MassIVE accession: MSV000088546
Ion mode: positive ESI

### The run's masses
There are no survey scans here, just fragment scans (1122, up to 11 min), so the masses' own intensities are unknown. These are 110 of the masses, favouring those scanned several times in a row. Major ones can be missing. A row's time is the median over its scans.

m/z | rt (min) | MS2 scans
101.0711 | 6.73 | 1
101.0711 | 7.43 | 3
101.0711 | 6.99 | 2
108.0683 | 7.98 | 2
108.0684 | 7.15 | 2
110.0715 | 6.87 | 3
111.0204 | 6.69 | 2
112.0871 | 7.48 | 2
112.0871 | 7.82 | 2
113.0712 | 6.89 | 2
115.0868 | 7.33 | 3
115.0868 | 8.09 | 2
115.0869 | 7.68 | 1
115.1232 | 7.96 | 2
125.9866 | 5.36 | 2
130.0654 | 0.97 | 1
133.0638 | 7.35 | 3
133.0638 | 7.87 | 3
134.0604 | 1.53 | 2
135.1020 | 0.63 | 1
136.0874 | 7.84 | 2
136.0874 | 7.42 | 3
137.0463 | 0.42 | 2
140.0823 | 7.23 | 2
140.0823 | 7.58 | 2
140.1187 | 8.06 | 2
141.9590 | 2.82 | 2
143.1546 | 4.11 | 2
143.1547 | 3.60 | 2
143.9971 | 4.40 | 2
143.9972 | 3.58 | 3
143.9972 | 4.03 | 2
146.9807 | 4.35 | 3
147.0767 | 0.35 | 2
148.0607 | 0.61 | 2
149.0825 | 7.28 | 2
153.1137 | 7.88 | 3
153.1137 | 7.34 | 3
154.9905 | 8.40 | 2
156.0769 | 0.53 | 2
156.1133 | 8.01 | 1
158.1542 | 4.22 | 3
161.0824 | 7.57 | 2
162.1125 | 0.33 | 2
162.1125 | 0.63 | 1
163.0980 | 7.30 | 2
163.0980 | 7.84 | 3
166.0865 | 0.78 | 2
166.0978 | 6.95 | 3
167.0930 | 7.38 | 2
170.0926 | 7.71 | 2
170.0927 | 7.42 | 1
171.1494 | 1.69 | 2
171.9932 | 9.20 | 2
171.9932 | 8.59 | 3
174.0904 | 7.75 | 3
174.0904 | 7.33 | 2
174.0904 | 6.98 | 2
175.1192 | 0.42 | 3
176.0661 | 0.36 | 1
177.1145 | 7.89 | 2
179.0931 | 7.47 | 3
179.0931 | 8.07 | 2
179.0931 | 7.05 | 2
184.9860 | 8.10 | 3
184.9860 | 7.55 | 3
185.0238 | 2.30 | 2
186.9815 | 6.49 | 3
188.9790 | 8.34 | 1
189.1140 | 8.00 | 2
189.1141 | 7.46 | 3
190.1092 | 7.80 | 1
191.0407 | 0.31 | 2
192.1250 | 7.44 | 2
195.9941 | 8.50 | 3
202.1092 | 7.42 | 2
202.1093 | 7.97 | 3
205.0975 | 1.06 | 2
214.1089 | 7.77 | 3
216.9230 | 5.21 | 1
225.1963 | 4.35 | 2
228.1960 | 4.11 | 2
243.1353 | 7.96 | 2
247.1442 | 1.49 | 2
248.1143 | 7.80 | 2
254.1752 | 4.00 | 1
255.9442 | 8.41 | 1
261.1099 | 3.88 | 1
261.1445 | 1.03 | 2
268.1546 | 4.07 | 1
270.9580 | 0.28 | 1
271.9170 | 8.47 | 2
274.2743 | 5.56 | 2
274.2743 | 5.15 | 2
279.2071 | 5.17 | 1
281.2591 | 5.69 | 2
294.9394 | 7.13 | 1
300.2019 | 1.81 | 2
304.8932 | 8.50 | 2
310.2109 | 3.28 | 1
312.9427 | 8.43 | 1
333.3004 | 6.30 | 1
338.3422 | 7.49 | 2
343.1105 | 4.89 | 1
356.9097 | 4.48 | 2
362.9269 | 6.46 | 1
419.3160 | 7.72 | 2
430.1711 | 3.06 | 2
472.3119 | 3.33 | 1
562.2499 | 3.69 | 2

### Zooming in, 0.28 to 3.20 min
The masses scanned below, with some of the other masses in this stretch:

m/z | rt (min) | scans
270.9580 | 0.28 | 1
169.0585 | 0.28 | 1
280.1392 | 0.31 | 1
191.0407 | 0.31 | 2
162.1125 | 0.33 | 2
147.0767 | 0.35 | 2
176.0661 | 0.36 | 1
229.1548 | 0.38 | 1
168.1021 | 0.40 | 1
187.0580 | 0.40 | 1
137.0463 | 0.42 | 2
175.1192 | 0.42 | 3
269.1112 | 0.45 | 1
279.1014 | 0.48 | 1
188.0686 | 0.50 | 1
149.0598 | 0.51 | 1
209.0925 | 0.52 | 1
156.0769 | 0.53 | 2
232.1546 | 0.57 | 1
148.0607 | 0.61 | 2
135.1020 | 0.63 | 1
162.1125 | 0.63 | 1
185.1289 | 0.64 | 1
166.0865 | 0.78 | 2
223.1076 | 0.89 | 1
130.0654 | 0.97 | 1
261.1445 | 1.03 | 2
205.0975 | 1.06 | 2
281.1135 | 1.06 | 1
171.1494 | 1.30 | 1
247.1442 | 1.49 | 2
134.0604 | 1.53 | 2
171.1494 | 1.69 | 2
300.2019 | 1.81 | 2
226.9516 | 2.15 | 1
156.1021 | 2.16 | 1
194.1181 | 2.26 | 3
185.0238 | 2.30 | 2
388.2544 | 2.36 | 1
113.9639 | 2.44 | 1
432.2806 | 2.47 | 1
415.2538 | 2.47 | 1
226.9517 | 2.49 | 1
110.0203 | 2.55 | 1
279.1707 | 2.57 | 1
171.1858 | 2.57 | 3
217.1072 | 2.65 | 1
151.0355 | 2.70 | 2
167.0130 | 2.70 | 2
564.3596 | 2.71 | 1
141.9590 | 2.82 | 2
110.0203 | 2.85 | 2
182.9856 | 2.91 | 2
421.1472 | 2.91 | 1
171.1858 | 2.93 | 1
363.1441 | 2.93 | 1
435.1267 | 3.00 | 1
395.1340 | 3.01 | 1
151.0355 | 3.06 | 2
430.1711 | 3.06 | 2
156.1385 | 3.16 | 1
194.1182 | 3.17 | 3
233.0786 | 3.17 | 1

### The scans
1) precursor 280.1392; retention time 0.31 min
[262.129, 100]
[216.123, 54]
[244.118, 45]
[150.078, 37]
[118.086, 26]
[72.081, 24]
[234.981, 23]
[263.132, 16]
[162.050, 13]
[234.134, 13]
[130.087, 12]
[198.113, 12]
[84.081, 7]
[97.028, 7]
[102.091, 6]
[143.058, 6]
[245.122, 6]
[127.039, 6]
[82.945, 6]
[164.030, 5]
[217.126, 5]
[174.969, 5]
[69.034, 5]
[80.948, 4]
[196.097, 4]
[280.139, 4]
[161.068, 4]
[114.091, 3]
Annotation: C11H22NO7+; most likely C11H21NO7 as [M+H]+. No structure assigned. Confidence 0.94.
Chance of each structure for C11H21NO7 [M+H]+:
  N-(1-Deoxy-1-fructosyl)valine, CC(C)C(NCC1(O)OC(CO)C(O)C1O)C(=O)O 0.12
  N-(1-deoxy-fructopyranos-1-yl)-valine betaine, CC(C)C(NCC1(O)OCC(O)C(O)C1O)C(=O)O 0.10
  CC(C)C(NCC(=O)C(O)C(O)C(O)CO)C(=O)O 0.07
  not listed 0.71
Peak assignments:
  m/z 280.139 C11H22NO7+ (precursor)
  m/z 262.129 C11H20NO6+ loss of H2O
  m/z 244.118 C11H18NO5+ loss of 2 H2O
  m/z 234.134 C10H20NO5+ loss of CH2O2
  m/z 216.123 C10H18NO4+ loss of CH2O2 + H2O
  m/z 198.113 C10H16NO3+
  m/z 130.087 C6H12NO2+
  m/z 127.039 C6H7O3+
  m/z 118.086 C5H12NO2+
  m/z 102.091 C5H12NO+
  m/z 97.028 C5H5O2+
  m/z 84.081 C5H10N+
  m/z 72.081 C4H10N+
  m/z 69.034 C4H5O+

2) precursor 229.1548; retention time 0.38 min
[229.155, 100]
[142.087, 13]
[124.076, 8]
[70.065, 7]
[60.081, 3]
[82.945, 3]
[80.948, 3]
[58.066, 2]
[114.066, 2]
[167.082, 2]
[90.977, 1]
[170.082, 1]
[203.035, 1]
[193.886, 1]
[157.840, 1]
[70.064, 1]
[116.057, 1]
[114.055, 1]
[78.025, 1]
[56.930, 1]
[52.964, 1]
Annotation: Composition C11H21N2O3+; not identified further. Confidence 0.95.
Chance of each structure:
  C[N+](C)(C)CCC(=O)N1CCCC1C(=O)O as [M]+ (in silico) 0.17
  Tmap, CC(C(=O)N1CCCC1C(=O)[O-])[N+](C)(C)C as [M]+ 0.06
  not listed 0.77
Peak assignments:
  m/z 229.155 C11H21N2O3+ (precursor)
  m/z 170.082 C8H12NO3+ loss of C3H9N
  m/z 167.082 C8H11N2O2+
  m/z 142.087 C7H12NO2+ loss of C4H9NO
  m/z 124.076 C7H10NO+
  m/z 114.055 C5H8NO2+
  m/z 70.065 C4H8N+
  m/z 60.081 C3H10N+
  m/z 58.066 C3H8N+

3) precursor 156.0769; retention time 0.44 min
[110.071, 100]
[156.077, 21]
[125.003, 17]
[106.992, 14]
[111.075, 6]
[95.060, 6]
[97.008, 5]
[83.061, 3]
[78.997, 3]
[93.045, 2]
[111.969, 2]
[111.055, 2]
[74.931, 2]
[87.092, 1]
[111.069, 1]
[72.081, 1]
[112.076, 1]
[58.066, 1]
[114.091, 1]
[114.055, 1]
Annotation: histidine, NC(Cc1c[nH]cn1)C(=O)O; C6H9N3O2, [M+H]+. No standard was run. Confidence 0.94. Class: Carboxylic acids and derivatives.
Chance of each structure for C6H9N3O2 [M+H]+:
  histidine, NC(Cc1c[nH]cn1)C(=O)O 0.94
  not listed 0.06
Peak assignments:
  m/z 156.077 C6H10N3O2+ (precursor)
  m/z 110.071 C5H8N3+ histidine immonium
  m/z 95.060 C5H7N2+ loss of CH3NO2

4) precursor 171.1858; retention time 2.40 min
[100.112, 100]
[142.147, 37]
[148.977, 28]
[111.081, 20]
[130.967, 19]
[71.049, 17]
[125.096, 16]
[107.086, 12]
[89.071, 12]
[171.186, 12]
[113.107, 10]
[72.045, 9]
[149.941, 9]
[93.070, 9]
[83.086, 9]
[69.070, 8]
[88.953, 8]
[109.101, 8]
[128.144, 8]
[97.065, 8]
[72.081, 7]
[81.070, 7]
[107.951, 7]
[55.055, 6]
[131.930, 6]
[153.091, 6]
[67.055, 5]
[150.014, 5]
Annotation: C10H23N2+; most likely C10H22N2 as [M+H]+. No structure assigned. Confidence 0.85.
Peak assignments:
  m/z 171.186 C10H23N2+ (precursor)
  m/z 128.144 C8H18N+ loss of C2H5N
  m/z 113.107 C6H13N2+ loss of C4H10
  m/z 100.112 C6H14N+ loss of C4H9N
  m/z 93.070 C7H9+
  m/z 83.086 C6H11+ loss of C4H12N2
  m/z 81.070 C6H9+
  m/z 72.081 C4H10N+ loss of C6H13N
  m/z 69.070 C5H9+
  m/z 67.055 C5H7+
  m/z 55.055 C4H7+

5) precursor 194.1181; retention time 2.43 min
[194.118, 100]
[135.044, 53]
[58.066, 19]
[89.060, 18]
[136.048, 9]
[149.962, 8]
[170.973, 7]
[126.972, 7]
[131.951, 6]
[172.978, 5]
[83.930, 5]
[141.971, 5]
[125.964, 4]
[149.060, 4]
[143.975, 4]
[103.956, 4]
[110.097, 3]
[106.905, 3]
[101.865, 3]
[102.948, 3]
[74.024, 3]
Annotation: Best ion formula, uncertain: C11H16NO2+. Confidence 0.66.
Chance of each structure for C11H16NO2 [M]+:
  (3-carboxyphenyl)methyl-trimethylazanium, C[N+](C)(C)Cc1cccc(C(=O)O)c1 0.47
  (4-carboxyphenyl)methyl-trimethylazanium, C[N+](C)(C)Cc1ccc(C(=O)O)cc1 0.05
  not listed 0.48
Peak assignments:
  m/z 194.118 C11H16NO2+ (precursor)
  m/z 149.060 C9H9O2+ loss of C2H7N
  m/z 135.044 C8H7O2+ loss of C3H9N
  m/z 110.097 C7H12N+ loss of C4H4O2
  m/z 74.024 C2H4NO2+
  m/z 58.066 C3H8N+

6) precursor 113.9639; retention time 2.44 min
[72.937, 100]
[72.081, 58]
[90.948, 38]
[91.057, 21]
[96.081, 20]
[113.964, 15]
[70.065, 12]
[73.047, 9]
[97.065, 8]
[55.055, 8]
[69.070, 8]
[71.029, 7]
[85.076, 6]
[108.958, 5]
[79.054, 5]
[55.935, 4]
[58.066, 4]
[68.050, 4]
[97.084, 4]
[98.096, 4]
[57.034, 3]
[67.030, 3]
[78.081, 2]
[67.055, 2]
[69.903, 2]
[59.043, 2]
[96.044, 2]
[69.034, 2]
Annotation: Probably not a sample metabolite as such: iron adduct ion, FeC2H4NO+. This scan alone may not settle the call. Confidence 0.95.

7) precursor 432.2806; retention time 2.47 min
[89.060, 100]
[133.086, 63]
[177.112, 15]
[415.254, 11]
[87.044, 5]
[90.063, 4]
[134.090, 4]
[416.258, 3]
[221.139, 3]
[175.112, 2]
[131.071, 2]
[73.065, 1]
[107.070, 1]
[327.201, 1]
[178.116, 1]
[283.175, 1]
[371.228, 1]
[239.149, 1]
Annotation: [M+NH4]+ of C18H38O10, probably Nonaethylene glycol, OCCOCCOCCOCCOCCOCCOCCOCCOCCO. Confidence 0.88. Class: Organooxygen compounds.
Chance of each structure for C18H38O10 [M+NH4]+:
  Nonaethylene glycol, OCCOCCOCCOCCOCCOCCOCCOCCOCCO 0.88
  not listed 0.12
Peak assignments:
  m/z 415.254 C18H39O10+ loss of NH3
  m/z 177.112 C8H17O4+
  m/z 133.086 C6H13O3+
  m/z 89.060 C4H9O2+
  m/z 87.044 C4H7O2+

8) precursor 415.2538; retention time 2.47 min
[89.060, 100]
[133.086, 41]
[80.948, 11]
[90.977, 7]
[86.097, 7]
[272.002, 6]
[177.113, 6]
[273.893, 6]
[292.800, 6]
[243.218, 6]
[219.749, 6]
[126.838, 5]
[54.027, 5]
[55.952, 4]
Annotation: Comes out with scan 7, and the two masses fit one molecule, C18H38O10, as [M+NH4]+ there and [M+H]+ here. [M+H]+ of C18H38O10, probably Nonaethylene glycol, OCCOCCOCCOCCOCCOCCOCCOCCOCCO. This scan alone may not settle the call. Confidence 0.90.
Chance of each structure for C18H38O10 [M+H]+:
  Nonaethylene glycol, OCCOCCOCCOCCOCCOCCOCCOCCOCCO 0.90
  not listed 0.10
Peak assignments:
  m/z 177.113 C8H17O4+
  m/z 133.086 C6H13O3+
  m/z 89.060 C4H9O2+

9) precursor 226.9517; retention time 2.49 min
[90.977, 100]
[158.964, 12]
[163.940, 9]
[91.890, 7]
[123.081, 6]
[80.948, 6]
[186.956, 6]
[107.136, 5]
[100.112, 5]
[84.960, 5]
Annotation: Likely salt cluster ion. Confidence 0.80.

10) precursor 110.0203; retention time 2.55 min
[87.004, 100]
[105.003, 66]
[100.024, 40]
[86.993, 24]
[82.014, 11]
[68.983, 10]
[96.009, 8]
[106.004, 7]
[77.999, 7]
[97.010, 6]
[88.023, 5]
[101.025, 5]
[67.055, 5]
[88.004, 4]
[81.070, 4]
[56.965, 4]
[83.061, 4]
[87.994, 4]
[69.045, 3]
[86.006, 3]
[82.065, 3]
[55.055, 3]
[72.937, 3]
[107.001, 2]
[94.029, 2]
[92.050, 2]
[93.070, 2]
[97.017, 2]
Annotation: Likely inorganic or metal-containing ion. Confidence 0.65.

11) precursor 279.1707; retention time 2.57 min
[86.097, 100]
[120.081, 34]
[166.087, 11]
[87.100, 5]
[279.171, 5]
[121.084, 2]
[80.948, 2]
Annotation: [M+H]+ of C15H22N2O3; a weak lead is H-Leu-Phe-OH, CC(C)CC(N)C(=O)NC(Cc1ccccc1)C(=O)O or something close to it. Confidence 0.53. Class: Carboxylic acids and derivatives.
Peak assignments:
  m/z 279.171 C15H23N2O3+ (precursor)
  m/z 166.087 C9H12NO2+
  m/z 120.081 C8H10N+
  m/z 86.097 C5H12N+

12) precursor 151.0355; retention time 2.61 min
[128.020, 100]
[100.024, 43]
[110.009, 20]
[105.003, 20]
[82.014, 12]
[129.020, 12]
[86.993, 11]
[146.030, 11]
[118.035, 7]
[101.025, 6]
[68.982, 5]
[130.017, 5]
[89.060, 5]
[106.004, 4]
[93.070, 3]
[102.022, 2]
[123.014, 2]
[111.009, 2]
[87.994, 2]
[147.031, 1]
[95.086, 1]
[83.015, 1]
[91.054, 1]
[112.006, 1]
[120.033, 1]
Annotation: Probably not a sample metabolite as such: magnesium adduct ion, MgC5H7N2O2+. Confidence 0.79.

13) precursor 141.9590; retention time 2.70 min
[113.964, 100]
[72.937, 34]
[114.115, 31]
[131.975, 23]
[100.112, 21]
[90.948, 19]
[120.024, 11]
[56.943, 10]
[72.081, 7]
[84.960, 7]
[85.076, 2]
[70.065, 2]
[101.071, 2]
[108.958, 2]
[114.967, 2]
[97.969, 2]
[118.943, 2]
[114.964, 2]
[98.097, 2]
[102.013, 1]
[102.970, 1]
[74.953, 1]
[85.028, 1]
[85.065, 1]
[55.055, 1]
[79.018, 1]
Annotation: Likely inorganic or metal-containing ion. Confidence 0.80.

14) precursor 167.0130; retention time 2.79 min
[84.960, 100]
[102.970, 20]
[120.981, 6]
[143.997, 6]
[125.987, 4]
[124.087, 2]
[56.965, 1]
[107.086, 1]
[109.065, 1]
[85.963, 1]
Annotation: Likely inorganic or metal-containing ion. Confidence 0.80.

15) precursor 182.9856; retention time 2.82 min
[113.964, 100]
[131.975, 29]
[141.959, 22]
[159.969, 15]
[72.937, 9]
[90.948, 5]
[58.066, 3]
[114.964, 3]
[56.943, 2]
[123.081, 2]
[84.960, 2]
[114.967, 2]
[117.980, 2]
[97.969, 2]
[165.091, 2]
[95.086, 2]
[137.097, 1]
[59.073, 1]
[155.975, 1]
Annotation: Likely inorganic or metal-containing ion. Confidence 0.80.

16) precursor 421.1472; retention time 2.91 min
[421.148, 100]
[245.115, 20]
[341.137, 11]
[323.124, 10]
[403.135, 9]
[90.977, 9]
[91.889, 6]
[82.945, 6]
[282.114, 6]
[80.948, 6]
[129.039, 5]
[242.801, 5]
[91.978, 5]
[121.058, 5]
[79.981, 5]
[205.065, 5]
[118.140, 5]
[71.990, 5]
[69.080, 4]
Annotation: Best ion formula, uncertain: C19H26NaO9+.

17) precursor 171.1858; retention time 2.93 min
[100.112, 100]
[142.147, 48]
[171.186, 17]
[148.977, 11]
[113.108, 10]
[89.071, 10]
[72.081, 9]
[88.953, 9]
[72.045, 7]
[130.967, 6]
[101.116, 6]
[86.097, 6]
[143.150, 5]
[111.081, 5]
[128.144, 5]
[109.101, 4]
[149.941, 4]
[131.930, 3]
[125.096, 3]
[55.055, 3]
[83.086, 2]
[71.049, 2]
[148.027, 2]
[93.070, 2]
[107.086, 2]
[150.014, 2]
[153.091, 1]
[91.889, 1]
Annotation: C10H23N2+; most likely C10H22N2 as [M+H]+. No structure assigned. Confidence 0.89.
Chance of each structure for C10H22N2 [M+H]+:
  N,N,N',N'-tetraethylethene-1,2-diamine, CCN(C=CN(CC)CC)CC 0.17
  not listed 0.83
Peak assignments:
  m/z 171.186 C10H23N2+ (precursor)
  m/z 128.144 C8H18N+ loss of C2H5N
  m/z 113.108 C6H13N2+ loss of C4H10
  m/z 100.112 C6H14N+ loss of C4H9N
  m/z 86.097 C5H12N+ loss of C5H11N
  m/z 72.081 C4H10N+ loss of C6H13N

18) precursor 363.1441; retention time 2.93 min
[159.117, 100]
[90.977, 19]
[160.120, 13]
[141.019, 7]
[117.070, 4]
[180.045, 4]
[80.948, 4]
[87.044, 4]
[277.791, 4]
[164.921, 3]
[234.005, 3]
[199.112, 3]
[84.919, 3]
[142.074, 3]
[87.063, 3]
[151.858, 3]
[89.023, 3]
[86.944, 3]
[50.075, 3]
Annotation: Best ion formula, uncertain: C19H23O7+. Confidence 0.77.
Peak assignments:
  m/z 159.117 C12H15+
  m/z 141.019 C6H5O4+
  m/z 117.070 C9H9+

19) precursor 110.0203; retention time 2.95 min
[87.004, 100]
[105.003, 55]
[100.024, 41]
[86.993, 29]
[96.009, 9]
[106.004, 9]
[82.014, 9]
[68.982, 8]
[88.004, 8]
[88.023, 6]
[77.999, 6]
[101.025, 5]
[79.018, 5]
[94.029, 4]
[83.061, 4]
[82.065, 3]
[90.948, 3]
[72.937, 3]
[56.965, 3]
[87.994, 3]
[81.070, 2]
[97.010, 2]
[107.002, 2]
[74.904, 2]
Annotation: Likely inorganic or metal-containing ion. Confidence 0.65.

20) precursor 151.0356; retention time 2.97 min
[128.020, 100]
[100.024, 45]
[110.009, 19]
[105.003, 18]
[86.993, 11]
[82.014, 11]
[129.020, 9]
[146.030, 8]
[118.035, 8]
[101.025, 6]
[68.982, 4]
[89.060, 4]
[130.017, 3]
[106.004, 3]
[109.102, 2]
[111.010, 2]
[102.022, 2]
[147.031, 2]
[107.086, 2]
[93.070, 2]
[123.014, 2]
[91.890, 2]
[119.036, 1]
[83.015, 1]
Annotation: Probably not a sample metabolite as such: magnesium adduct ion, MgC5H7N2O2+. Confidence 0.79.

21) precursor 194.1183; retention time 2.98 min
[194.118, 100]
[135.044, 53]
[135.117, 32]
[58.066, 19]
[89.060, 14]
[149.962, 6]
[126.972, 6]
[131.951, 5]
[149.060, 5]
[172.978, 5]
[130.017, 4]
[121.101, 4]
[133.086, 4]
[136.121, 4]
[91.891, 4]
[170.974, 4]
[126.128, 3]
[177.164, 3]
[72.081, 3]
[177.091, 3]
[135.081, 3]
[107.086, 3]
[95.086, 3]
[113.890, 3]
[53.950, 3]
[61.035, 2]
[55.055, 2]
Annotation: Best ion formula, uncertain: C11H16NO2+. Confidence 0.80.
Peak assignments:
  m/z 194.118 C11H16NO2+ (precursor)
  m/z 177.091 C11H13O2+ loss of NH3
  m/z 149.060 C9H9O2+ loss of C2H7N
  m/z 135.117 C10H15+ loss of CHNO2
  m/z 135.081 C9H11O+ loss of C2H5NO
  m/z 135.044 C8H7O2+ loss of C3H9N
  m/z 121.101 C9H13+ loss of C2H3NO2
  m/z 107.086 C8H11+ loss of C3H5NO2
  m/z 95.086 C7H11+ loss of C4H5NO2
  m/z 72.081 C4H10N+
  m/z 58.066 C3H8N+
  m/z 55.055 C4H7+

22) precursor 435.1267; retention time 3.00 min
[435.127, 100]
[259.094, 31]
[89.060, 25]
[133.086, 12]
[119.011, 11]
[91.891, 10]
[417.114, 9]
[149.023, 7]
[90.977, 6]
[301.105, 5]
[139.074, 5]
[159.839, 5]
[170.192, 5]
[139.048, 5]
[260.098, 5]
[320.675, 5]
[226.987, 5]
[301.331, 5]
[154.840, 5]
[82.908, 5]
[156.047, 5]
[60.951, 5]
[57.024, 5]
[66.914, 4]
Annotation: Best ion formula, uncertain: C19H24NaO10+.

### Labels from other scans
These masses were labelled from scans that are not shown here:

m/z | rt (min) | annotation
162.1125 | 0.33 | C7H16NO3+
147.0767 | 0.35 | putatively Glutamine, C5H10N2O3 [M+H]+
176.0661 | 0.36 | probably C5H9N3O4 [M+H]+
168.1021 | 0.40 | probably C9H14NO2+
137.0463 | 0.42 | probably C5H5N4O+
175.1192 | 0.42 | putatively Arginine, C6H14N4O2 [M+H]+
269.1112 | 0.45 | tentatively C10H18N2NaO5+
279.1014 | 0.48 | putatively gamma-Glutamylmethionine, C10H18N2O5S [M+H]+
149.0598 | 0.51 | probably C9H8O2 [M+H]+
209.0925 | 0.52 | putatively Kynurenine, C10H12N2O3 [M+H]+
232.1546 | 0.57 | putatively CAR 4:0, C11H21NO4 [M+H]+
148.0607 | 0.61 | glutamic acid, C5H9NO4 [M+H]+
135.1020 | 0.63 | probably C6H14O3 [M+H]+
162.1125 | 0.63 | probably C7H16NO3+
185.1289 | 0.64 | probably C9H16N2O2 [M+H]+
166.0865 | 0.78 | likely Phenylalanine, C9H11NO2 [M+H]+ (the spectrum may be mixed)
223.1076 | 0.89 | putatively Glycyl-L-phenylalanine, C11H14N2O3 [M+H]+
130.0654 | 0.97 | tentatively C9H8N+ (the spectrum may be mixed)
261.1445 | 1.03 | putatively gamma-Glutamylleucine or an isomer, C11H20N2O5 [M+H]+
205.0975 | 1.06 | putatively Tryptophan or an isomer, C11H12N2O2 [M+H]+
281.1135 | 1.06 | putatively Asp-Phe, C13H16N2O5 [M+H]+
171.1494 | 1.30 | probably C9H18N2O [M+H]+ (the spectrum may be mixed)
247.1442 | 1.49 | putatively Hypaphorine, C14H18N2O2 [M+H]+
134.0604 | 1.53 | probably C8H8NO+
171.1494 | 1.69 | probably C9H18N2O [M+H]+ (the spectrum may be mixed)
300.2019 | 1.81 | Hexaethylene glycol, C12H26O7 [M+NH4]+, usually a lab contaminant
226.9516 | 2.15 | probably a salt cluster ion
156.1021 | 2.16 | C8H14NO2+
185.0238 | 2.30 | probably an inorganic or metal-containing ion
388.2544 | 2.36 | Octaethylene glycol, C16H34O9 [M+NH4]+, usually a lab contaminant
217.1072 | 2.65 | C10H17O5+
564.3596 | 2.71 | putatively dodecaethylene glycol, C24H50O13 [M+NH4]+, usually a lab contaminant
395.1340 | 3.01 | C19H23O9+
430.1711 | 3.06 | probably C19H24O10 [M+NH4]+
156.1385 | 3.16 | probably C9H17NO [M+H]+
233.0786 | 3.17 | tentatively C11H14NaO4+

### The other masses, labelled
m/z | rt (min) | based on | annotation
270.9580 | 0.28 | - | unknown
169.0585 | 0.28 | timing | probably [M+Na]+ of the molecule that gives 147.0767 (putatively Glutamine)
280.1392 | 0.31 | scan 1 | probably C11H21NO7 [M+H]+
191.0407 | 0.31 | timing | probably [M+2Na-H]+ of the molecule that gives 147.0767 (putatively Glutamine)
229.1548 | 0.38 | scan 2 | C11H21N2O3+
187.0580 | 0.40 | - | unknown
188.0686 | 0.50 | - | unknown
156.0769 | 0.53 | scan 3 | histidine, C6H9N3O2 [M+H]+
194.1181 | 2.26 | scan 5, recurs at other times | tentatively C11H16NO2+ (perhaps background, or a peak's tail)
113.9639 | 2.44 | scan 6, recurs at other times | probably an iron adduct ion (perhaps background, or a peak's tail)
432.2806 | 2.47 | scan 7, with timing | probably [M+NH4]+ of the molecule that gives 415.2538 (likely Nonaethylene glycol), usually a lab contaminant
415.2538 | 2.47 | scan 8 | likely Nonaethylene glycol, C18H38O10 [M+H]+, usually a lab contaminant
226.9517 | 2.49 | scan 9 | probably a salt cluster ion
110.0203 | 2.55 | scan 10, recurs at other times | probably an inorganic or metal-containing ion (perhaps background, or a peak's tail)
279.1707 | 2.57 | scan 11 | tentatively H-Leu-Phe-OH or an isomer, C15H22N2O3 [M+H]+
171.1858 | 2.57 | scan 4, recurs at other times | probably C10H22N2 [M+H]+ (perhaps background, or a peak's tail)
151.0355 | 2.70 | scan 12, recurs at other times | probably a magnesium adduct ion (perhaps background, or a peak's tail)
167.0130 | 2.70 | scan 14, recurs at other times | probably an inorganic or metal-containing ion (perhaps background, or a peak's tail)
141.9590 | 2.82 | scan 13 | probably an inorganic or metal-containing ion
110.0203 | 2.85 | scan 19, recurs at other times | probably an inorganic or metal-containing ion (perhaps background, or a peak's tail)
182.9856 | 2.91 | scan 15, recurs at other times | probably an inorganic or metal-containing ion (perhaps background, or a peak's tail)
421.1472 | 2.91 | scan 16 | tentatively C19H26NaO9+
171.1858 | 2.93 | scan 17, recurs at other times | probably C10H22N2 [M+H]+ (perhaps background, or a peak's tail)
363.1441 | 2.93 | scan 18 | tentatively C19H23O7+
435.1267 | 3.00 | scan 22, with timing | probably [M+Na]+ of the molecule that gives 430.1711 (C19H24O10)
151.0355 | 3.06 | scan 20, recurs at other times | probably a magnesium adduct ion (perhaps background, or a peak's tail)
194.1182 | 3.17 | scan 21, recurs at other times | tentatively C11H16NO2+ (perhaps background, or a peak's tail)

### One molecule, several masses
- At 0.35 min, 3 masses probably come from one molecule, putatively Glutamine (C5H10N2O3): 147.0767 [M+H]+, 169.0585 [M+Na]+ and 191.0407 [M+2Na-H]+.
- At 2.47 min, 2 masses probably come from one molecule, likely Nonaethylene glycol (C18H38O10), usually a lab contaminant: 415.2538 [M+H]+ and 432.2806 [M+NH4]+.
- At 3.06 min, 2 masses probably come from one molecule, C19H24O10: 430.1711 [M+NH4]+ and 435.1267 [M+Na]+.